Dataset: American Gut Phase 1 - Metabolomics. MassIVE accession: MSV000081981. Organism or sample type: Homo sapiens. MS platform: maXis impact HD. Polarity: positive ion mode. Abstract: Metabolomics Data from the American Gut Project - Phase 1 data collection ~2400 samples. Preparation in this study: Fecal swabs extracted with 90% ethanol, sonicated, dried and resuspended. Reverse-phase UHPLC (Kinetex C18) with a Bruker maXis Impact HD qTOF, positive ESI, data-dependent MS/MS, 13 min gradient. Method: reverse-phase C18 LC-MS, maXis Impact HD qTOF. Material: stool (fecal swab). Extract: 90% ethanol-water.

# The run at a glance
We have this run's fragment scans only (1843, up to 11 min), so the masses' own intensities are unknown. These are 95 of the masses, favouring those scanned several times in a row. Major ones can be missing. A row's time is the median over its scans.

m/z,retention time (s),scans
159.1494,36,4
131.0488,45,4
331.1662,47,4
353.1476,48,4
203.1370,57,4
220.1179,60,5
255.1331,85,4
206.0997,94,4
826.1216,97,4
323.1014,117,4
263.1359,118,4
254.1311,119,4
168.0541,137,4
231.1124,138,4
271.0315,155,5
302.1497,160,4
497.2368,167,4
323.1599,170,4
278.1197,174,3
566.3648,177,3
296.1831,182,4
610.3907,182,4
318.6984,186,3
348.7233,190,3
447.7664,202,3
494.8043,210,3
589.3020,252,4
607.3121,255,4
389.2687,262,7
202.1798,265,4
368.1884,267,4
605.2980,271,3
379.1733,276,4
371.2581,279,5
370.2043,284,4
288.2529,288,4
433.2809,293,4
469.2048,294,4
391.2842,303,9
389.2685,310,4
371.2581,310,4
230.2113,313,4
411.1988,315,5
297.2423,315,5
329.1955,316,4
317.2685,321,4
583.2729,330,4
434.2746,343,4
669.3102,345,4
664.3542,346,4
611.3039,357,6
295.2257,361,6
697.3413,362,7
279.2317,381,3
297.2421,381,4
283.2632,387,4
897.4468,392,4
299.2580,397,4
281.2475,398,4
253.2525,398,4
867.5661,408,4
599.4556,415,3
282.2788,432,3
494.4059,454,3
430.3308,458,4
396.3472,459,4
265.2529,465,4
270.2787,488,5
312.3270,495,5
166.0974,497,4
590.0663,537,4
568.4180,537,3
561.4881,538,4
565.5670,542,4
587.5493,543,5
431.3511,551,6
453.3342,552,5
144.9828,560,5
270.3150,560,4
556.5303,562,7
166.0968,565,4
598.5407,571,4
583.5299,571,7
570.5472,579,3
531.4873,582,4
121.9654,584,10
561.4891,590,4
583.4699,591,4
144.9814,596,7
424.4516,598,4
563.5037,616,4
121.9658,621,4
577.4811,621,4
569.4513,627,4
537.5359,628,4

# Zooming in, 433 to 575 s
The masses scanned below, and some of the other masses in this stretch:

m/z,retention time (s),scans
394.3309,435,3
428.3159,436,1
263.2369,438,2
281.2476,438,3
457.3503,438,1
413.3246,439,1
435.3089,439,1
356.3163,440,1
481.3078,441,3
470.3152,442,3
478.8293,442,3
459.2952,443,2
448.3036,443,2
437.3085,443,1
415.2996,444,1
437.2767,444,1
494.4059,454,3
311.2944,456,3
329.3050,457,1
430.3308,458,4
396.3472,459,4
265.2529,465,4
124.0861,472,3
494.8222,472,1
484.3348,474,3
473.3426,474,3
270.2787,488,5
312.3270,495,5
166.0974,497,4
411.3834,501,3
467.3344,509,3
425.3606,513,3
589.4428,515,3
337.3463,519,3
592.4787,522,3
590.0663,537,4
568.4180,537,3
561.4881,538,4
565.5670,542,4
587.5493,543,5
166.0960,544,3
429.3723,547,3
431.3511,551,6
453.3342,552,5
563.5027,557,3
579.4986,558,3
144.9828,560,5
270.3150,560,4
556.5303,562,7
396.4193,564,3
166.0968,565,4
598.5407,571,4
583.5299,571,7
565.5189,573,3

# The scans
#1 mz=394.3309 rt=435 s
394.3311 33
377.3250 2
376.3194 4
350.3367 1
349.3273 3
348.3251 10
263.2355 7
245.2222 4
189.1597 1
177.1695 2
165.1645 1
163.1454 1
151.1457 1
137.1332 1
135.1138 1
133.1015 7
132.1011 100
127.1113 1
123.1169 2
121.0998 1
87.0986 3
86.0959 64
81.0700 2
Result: A weak lead: FA 18:2 amide of leucine, C24H43NO3, [M+H]+. Estimated probability 0.65.
Assigned peaks:
  86.0959 C5H12N+
  132.1011 C6H14NO2+
  133.1015 C10H13+
  263.2355 C18H31O+
  348.3251 C23H42NO+ (loss of CH2O2)
  394.3311 precursor

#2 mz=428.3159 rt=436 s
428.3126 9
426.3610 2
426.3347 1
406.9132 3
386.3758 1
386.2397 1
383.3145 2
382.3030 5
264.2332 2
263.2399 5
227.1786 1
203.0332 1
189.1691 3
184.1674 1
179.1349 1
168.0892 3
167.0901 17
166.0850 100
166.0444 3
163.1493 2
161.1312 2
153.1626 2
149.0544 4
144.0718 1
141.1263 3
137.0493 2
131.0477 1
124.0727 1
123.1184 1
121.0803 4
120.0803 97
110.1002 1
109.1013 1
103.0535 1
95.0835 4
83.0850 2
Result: Probably FA 18:2 amide of phenylalanine, C27H41NO3, as [M+H]+. This scan alone may not settle the call. Estimated probability 0.70.
Assigned peaks:
  120.0803 C8H10N+
  166.0850 C9H12NO2+
  428.3126 precursor

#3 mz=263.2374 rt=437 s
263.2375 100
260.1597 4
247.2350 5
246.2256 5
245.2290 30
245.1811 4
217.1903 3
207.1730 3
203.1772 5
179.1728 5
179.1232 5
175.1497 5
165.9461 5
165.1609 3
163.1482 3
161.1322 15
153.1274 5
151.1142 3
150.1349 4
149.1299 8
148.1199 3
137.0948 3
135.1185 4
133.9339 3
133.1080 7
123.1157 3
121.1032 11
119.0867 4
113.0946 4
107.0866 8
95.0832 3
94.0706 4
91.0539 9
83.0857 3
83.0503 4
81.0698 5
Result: Composition C18H31O+; not identified further.

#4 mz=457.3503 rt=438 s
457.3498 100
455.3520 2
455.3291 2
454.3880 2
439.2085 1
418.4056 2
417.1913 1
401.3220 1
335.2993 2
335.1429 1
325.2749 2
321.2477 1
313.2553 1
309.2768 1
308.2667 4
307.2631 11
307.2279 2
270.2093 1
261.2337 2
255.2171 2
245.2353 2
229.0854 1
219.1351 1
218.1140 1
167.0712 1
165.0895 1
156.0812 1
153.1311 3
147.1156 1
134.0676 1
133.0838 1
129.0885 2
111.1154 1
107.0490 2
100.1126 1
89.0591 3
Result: Tentative composition C26H49O6+. This scan alone may not settle the call.

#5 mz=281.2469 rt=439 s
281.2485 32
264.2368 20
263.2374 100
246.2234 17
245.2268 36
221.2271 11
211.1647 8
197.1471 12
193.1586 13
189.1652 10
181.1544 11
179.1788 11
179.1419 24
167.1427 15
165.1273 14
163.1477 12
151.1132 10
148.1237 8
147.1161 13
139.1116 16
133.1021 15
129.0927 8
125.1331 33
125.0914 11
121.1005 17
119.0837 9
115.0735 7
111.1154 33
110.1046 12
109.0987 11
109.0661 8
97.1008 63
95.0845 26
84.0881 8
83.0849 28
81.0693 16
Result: C18H33O2+; most likely C18H32O2 as [M+H]+. No structure assigned. Estimated probability 0.81.
Assigned peaks:
  81.0693 C6H9+
  83.0849 C6H11+
  95.0845 C7H11+
  97.1008 C7H13+
  111.1154 C8H15+
  121.1005 C9H13+
  139.1116 C9H15O+
  147.1161 C11H15+
  163.1477 C12H19+
  165.1273 C11H17O+
  167.1427 C11H19O+
  179.1419 C12H19O+
  179.1788 C13H23+
  193.1586 C13H21O+ (loss of C5H12O)
  281.2485 precursor

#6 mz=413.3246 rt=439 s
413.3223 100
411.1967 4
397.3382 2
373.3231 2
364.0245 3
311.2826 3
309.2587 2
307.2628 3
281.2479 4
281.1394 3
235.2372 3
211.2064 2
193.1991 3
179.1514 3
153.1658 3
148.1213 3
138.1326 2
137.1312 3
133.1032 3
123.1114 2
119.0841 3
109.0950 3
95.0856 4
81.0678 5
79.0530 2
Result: Tentative composition C24H45O5+. This scan alone may not settle the call.

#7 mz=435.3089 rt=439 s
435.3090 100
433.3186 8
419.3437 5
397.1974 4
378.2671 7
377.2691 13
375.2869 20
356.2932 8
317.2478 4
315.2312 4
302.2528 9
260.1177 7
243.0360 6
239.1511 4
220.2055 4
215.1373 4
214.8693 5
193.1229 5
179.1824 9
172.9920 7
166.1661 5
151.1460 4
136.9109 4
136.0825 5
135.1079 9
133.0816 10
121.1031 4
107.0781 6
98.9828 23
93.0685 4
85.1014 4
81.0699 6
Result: Tentative composition C24H44NaO5+. Another ion of the same compound would help confirm this.

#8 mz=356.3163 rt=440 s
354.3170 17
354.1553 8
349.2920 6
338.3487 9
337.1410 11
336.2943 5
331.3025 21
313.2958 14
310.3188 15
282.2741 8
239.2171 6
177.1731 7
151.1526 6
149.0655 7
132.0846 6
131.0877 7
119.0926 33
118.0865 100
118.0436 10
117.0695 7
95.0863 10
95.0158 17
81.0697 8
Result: Likely N-Palmitoyl valine, CCCCCCCCCCCCCCCC(=O)NC(C(=O)O)C(C)C or a close isomer (C21H41NO3, [M+H]+).

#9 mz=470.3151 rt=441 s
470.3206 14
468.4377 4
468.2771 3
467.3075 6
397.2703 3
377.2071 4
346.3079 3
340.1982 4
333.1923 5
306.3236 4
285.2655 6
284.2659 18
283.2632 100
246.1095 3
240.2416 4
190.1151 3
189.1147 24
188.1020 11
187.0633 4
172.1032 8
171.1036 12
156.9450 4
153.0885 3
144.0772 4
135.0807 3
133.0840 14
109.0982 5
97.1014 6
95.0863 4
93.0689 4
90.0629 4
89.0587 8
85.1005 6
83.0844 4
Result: By mass alone: 97.1014 C7H13+, 89.0587 C4H9O2+, 85.1005 C6H13+.

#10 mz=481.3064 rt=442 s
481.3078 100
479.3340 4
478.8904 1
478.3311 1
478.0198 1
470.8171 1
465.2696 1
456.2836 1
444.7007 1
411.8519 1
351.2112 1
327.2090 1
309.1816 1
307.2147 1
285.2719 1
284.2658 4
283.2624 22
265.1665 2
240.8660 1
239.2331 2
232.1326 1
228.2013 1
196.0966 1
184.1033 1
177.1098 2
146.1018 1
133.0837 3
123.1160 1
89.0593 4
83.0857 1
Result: By mass alone: 123.1160 C9H15+, 89.0593 C4H9O2+.

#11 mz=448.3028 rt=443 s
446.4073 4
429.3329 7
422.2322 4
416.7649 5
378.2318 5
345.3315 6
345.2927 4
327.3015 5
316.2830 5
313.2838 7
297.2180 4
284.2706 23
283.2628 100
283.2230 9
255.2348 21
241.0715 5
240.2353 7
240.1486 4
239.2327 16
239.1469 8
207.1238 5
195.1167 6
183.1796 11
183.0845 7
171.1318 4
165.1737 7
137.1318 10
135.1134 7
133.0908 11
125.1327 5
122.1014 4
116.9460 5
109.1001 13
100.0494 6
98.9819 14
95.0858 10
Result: By mass alone: 137.1318 C10H17+, 109.1001 C8H13+, 100.0494 C3H6N3O+, 95.0858 C7H11+.

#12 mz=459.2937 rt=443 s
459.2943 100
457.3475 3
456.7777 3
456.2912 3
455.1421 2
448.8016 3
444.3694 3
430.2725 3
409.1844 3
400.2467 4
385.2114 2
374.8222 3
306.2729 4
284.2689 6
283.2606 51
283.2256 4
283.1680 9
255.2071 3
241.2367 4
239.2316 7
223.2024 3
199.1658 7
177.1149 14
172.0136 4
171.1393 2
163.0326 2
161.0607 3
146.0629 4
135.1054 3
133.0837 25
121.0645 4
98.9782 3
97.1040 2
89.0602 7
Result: Tentative composition C24H43O8+. This scan alone may not settle the call.

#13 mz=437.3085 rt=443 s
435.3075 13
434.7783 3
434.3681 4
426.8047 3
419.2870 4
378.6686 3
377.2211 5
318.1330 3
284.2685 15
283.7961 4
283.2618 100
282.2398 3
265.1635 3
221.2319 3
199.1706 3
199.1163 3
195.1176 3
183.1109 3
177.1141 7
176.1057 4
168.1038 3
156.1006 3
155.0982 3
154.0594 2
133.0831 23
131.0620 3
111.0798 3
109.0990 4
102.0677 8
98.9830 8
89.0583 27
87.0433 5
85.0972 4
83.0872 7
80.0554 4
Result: Tentative composition C22H45O8+. This scan alone may not settle the call. Estimated probability 0.75.
Assigned peaks:
  87.0433 C4H7O2+
  283.2618 C18H35O2+

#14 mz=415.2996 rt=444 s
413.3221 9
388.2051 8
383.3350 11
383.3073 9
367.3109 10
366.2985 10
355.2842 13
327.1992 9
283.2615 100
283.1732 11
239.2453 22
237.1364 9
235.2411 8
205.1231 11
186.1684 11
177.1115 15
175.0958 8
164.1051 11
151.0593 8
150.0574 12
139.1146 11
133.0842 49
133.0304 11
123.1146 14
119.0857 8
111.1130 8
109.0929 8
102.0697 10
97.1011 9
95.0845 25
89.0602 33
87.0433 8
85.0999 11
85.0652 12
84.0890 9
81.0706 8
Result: By mass alone: 119.0857 C9H11+, 97.1011 C7H13+, 95.0845 C7H11+, 87.0433 C4H7O2+, 85.0652 C5H9O+.

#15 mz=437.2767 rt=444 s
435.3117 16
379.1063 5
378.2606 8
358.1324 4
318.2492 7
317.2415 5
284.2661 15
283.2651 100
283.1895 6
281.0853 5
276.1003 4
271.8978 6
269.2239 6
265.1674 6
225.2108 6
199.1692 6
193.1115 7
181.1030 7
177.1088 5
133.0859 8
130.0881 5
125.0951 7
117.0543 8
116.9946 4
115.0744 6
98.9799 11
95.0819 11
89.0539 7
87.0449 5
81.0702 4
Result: By mass alone: 133.0859 C6H13O3+, 117.0543 C5H9O3+.

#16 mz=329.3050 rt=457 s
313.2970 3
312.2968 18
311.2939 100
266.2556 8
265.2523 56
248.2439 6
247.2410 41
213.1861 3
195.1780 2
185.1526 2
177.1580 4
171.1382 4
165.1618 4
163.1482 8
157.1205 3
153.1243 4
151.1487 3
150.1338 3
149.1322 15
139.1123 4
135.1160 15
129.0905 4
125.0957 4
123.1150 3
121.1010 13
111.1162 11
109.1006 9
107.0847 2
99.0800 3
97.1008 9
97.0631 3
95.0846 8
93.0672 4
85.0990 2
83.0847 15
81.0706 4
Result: Level 3: related to the [M+H]+ ion of Methyl 12-hydroxyoctadecanoate, CCCCCCC(O)CCCCCCCCCCC(=O)OC, with +CH2 (+14.0157 Da). That gives C20H40O3 ([M+H]+). Probably one more CH2 (methylated form or homolog); the site is not known. The link is tentative.
Assigned peaks:
  83.0847 C6H11+
  95.0846 C7H11+
  97.1008 C7H13+
  107.0847 C8H11+
  109.1006 C8H13+
  111.1162 C8H15+
  121.1010 C9H13+
  125.0957 C8H13O+
  129.0905 C7H13O2+
  135.1160 C10H15+
  149.1322 C11H17+
  163.1482 C12H19+
  171.1382 C10H19O2+
  185.1526 C11H21O2+
  247.2410 C18H31+
  265.2523 C18H33O+
  311.2939 C20H39O2+ (loss of H2O)

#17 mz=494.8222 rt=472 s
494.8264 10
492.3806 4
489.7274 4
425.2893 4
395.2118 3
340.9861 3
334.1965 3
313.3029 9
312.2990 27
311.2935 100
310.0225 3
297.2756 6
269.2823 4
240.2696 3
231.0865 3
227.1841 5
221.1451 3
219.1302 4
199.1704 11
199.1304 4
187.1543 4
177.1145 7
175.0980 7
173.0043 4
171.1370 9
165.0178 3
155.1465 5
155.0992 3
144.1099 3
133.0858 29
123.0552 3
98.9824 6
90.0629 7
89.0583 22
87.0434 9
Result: By mass alone: 133.0858 C6H13O3+, 87.0434 C4H7O2+.

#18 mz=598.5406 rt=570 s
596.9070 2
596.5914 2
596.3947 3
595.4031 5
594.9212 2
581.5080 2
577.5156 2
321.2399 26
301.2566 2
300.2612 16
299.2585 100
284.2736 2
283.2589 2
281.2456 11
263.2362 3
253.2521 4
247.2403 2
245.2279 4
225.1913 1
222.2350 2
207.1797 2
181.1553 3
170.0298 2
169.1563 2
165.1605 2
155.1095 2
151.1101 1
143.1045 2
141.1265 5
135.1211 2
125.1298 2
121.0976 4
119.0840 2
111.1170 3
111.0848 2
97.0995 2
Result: Composition C36H72NO5+; not identified further. Estimated probability 0.97.
Assigned peaks:
  141.1265 C9H17O+
  281.2456 C18H33O2+
  299.2585 C21H33N+•
  321.2399 C20H33O3+

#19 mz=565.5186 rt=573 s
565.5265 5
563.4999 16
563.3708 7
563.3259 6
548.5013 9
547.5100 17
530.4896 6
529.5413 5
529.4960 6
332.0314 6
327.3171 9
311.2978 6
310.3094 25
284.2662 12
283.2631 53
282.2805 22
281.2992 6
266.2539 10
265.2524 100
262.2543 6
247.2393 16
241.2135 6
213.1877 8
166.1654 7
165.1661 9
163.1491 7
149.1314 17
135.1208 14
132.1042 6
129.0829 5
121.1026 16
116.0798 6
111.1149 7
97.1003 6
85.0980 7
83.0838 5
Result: Composition C36H69O4+; not identified further. Estimated probability 1.00.
Assigned peaks:
  97.1003 C7H13+
  149.1314 C11H17+
  265.2524 C18H33O+
  283.2631 C18H35O2+
  529.4960 C36H65O2+ (loss of 2 H2O)

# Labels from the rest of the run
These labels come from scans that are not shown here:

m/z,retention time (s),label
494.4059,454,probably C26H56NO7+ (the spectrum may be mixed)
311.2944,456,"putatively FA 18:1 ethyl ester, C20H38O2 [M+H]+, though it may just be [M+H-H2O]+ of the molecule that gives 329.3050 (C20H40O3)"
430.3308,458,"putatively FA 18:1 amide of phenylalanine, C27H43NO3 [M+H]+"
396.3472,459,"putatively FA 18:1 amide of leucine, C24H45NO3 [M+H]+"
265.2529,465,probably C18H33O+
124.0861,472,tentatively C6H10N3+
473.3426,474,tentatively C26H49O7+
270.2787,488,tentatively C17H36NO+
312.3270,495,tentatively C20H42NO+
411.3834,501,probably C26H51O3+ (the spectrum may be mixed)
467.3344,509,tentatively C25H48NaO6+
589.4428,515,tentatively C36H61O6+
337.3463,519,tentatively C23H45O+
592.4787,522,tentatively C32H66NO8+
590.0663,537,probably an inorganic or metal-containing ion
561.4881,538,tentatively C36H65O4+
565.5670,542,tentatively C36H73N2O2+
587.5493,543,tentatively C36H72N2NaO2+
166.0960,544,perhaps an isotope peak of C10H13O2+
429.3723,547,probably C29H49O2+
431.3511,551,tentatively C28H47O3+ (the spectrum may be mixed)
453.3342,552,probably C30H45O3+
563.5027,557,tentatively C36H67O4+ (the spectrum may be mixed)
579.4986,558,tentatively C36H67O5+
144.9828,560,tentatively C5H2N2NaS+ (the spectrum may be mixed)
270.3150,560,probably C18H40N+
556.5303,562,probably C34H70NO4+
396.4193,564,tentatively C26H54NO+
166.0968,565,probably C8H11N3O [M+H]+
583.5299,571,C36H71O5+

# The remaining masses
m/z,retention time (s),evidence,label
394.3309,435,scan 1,"tentatively FA 18:2 amide of leucine, C24H43NO3 [M+H]+"
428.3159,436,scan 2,"likely FA 18:2 amide of phenylalanine, C27H41NO3 [M+H]+"
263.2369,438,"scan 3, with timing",probably [M+H-H2O]+ of the molecule that gives 281.2476 (C18H32O2)
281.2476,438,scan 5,probably C18H32O2 [M+H]+
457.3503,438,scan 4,tentatively C26H49O6+
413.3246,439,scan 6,tentatively C24H45O5+
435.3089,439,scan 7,tentatively C24H44NaO5+
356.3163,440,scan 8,"likely N-Palmitoyl valine or an isomer, C21H41NO3 [M+H]+"
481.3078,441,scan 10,unknown
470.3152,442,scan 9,unknown
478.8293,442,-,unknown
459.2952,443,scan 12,tentatively C24H43O8+
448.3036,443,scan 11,unknown
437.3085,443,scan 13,tentatively C22H45O8+
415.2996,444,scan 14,unknown
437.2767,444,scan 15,unknown
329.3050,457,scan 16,probably C20H40O3 [M+H]+
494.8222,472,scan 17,unknown
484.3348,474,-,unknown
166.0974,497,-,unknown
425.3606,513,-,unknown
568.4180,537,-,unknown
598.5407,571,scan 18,C36H72NO5+
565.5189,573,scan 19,C36H69O4+

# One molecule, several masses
- At 438 s, 2 masses probably come from one molecule, C18H32O2: 281.2476 [M+H]+ and 263.2369 [M+H-H2O]+.